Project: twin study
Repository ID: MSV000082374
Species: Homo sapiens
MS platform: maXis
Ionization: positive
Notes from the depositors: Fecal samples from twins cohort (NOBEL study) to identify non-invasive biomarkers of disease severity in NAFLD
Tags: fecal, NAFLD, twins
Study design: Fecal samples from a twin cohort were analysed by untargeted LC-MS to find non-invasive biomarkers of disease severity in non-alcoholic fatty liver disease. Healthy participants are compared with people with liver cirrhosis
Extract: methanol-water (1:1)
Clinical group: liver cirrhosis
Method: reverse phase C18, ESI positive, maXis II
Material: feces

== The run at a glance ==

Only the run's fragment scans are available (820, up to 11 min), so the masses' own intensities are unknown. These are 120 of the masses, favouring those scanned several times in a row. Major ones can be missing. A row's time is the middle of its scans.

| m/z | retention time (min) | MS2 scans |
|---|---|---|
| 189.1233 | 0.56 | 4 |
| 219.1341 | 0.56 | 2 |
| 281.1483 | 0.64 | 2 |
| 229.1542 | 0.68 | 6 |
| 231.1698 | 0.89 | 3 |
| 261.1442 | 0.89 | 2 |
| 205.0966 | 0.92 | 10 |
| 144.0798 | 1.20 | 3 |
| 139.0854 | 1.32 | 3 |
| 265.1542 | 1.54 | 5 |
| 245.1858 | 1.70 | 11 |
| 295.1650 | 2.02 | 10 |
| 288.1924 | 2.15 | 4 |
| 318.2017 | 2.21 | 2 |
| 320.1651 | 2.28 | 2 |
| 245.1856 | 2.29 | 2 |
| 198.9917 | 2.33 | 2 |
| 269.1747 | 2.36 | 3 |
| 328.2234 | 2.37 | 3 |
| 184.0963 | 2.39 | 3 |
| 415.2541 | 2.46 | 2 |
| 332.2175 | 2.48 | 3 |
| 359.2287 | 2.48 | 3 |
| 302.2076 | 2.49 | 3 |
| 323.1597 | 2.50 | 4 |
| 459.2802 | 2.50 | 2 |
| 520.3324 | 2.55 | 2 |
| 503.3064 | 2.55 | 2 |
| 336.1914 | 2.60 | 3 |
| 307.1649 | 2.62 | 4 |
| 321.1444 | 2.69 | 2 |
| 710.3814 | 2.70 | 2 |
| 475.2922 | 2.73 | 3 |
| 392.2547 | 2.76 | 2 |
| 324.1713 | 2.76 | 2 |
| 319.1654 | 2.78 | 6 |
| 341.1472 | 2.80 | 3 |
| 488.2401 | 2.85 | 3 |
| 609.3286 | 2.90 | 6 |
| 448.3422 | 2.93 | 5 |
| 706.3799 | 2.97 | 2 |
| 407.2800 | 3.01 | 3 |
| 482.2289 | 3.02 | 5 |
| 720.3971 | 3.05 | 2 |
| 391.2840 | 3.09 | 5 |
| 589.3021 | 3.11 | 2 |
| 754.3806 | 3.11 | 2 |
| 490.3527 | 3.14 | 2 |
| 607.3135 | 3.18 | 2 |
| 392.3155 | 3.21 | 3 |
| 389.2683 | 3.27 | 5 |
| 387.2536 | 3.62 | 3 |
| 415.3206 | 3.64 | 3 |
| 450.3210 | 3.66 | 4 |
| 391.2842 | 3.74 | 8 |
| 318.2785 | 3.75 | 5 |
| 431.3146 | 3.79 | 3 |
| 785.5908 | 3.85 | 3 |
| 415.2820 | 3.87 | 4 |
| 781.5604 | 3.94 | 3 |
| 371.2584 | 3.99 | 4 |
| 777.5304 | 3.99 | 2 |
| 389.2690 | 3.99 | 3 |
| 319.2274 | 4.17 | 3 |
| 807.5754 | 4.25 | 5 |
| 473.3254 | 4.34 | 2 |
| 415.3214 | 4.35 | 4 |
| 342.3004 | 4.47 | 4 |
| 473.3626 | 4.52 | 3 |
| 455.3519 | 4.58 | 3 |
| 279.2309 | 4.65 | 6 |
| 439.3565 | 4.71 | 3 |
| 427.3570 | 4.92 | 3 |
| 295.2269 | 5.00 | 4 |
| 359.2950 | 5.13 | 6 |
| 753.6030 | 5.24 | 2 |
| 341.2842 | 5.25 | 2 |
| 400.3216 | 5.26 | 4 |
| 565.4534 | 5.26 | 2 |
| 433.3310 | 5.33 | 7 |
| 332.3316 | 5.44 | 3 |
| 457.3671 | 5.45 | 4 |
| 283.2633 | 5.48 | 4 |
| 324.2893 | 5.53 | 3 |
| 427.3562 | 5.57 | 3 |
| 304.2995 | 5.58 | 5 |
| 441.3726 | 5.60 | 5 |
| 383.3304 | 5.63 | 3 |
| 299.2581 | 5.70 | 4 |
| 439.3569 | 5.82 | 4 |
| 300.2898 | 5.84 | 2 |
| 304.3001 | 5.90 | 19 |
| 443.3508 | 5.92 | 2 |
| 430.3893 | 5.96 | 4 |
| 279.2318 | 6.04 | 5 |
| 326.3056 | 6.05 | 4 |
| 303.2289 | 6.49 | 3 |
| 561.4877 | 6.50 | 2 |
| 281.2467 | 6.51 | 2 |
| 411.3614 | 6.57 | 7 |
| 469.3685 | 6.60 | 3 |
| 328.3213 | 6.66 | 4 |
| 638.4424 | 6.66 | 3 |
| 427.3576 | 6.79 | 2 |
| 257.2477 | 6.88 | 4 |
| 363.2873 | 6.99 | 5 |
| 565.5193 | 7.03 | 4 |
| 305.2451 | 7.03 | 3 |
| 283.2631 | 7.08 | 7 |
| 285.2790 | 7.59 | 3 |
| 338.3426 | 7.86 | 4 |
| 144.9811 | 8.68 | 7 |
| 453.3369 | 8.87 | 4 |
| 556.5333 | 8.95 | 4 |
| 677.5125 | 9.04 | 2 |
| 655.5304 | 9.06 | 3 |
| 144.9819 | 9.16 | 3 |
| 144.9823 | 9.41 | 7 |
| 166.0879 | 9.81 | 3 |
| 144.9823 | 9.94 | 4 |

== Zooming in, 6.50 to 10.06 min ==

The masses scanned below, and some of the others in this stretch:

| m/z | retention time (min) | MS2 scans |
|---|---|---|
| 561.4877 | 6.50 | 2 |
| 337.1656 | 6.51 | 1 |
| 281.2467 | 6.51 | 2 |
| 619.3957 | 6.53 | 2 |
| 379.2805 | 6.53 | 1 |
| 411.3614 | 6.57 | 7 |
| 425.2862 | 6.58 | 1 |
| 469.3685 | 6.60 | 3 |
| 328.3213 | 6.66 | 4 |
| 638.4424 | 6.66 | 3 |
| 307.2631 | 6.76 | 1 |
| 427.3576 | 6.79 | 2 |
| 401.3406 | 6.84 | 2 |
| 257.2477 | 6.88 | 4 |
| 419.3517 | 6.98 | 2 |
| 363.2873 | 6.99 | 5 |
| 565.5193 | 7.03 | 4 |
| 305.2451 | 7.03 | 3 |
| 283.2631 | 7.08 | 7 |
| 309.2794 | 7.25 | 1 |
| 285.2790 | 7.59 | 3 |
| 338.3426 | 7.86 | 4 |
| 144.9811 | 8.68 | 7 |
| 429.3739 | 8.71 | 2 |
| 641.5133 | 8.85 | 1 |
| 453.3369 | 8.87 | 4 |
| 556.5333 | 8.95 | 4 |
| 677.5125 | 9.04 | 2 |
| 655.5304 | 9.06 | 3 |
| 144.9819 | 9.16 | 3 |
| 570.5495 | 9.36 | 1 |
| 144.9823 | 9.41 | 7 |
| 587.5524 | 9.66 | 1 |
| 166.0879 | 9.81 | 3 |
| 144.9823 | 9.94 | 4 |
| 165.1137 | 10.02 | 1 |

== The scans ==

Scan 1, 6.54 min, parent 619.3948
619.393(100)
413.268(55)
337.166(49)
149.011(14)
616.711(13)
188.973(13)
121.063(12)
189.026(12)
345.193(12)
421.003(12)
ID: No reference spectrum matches. No confident formula.

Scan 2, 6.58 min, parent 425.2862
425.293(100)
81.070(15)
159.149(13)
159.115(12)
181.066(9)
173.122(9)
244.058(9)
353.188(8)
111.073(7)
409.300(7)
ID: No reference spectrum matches. No confident formula. Fragments with one fitting formula: 159.149 C8H19N2O+, 159.115 C12H15+, 81.070 C6H9+.

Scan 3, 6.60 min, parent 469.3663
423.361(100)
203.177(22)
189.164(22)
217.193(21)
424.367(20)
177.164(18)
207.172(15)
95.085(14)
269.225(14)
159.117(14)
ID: Peaks explained: 423.361 C30H47O+, 217.193 C16H25+, 207.172 C14H23O+, 203.177 C15H23+. C31H49O3+; most likely C31H48O3 as [M+H]+. No structure assigned. (p = 0.76) Likely class: Prenol lipids.

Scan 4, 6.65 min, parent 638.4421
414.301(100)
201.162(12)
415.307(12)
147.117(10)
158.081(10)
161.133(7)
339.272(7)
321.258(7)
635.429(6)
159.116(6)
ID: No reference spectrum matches. No confident formula. Fragments with one fitting formula: 159.116 C12H15+, 158.081 C7H12NO3+.

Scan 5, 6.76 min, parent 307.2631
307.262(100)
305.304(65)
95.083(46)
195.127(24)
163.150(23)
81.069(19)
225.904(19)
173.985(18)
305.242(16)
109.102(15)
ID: Tentative composition C20H35O2+. Some main peaks are unassigned, so the spectrum may be mixed.

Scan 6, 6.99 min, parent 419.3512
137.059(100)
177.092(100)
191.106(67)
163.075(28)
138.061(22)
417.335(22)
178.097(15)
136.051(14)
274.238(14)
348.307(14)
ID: Tentative composition C27H47O3+. A better scan would help confirm this.

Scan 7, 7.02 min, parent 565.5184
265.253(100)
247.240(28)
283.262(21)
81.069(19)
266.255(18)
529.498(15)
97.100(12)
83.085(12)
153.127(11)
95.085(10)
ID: Fragments: 283.262 C18H35O2+, 265.253 C18H33O+, 247.240 C18H31+. The ion is C36H69O4+. (p = 1.00)

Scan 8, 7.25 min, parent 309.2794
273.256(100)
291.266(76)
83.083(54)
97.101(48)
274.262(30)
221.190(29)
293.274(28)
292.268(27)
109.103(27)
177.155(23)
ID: Assigned ions: 291.266 C20H35O+, 273.256 C20H33+, 221.190 C15H25O+, 97.101 C7H13+. The ion is C20H37O2+. Some main peaks are unassigned, so the spectrum may be mixed.

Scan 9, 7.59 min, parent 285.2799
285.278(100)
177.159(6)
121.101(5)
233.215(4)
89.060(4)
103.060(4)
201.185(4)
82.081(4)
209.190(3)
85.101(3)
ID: The ion is C18H37O2+. A better scan would help confirm this.

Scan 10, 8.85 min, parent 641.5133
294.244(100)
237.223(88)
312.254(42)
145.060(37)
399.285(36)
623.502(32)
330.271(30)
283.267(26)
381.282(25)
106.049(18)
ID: The ion is C36H69N2O7+. A better scan would help confirm this.

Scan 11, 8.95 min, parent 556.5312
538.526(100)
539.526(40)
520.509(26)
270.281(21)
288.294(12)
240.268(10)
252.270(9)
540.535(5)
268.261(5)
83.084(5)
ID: The ion is C34H70NO4+.

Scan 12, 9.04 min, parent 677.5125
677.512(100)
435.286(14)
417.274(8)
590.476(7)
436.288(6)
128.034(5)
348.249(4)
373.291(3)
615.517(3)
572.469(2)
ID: Tentative composition C44H69O5+. This ion alone may not settle the call.

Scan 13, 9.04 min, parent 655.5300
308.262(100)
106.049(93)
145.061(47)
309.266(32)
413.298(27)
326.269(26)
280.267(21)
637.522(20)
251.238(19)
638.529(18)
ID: The ion is C42H71O5+. A better scan would help confirm this. Some main peaks are unassigned, so the spectrum may be mixed.

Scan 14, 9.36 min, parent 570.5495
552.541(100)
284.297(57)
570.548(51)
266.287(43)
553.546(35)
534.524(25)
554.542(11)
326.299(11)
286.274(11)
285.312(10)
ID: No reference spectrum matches. No confident formula. Precursor loses 2 H2O to 534.524.

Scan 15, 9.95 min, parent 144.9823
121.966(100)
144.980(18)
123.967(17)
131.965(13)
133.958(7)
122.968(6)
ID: Likely inorganic or metal-containing ion. (p = 0.80)

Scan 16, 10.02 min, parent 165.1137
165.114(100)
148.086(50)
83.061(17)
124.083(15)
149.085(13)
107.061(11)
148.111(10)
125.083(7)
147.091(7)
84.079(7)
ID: The ion is C8H13N4+. A better scan would help confirm this.

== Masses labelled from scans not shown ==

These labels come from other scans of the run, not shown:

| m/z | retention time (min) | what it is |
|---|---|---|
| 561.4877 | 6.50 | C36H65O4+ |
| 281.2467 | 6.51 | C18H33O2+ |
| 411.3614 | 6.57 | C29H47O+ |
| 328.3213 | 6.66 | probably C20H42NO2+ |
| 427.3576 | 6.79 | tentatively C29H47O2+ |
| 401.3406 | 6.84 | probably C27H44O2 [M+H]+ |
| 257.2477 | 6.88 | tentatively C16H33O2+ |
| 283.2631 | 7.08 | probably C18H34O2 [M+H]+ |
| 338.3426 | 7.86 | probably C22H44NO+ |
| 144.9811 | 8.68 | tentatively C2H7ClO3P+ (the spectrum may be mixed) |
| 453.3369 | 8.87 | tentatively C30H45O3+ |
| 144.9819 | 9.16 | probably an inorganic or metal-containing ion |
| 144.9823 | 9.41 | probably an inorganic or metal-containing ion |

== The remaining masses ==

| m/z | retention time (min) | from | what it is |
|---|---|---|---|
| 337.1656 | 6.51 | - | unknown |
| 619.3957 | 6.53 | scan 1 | unknown |
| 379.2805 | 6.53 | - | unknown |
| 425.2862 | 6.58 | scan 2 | unknown |
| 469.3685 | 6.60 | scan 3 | probably C31H48O3 [M+H]+ |
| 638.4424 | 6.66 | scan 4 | unknown |
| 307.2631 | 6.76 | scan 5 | tentatively C20H35O2+ (the spectrum may be mixed) |
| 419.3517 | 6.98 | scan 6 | tentatively C27H47O3+ |
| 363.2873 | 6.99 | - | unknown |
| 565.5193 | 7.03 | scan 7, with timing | probably [2M+H]+ of the molecule that gives 283.2631 (C18H34O2) |
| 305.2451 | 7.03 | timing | probably [M+Na]+ of the molecule that gives 283.2631 (C18H34O2) |
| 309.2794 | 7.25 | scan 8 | probably C20H37O2+ (the spectrum may be mixed) |
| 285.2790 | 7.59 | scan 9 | probably C18H37O2+ |
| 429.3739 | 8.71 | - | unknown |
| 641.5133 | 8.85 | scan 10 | probably C36H69N2O7+ |
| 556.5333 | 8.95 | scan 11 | probably C34H70NO4+ |
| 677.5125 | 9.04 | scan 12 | tentatively C44H69O5+ |
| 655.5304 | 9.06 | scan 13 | probably C42H71O5+ (the spectrum may be mixed) |
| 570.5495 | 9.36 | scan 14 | unknown |
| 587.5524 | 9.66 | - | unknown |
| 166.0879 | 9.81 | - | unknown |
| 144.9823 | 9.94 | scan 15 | probably an inorganic or metal-containing ion |
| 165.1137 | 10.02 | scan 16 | probably C8H13N4+ |

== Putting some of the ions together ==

- At 7.08 min, 3 masses probably come from one molecule, C18H34O2: 283.2631 [M+H]+, 305.2451 [M+Na]+ and 565.5193 [2M+H]+.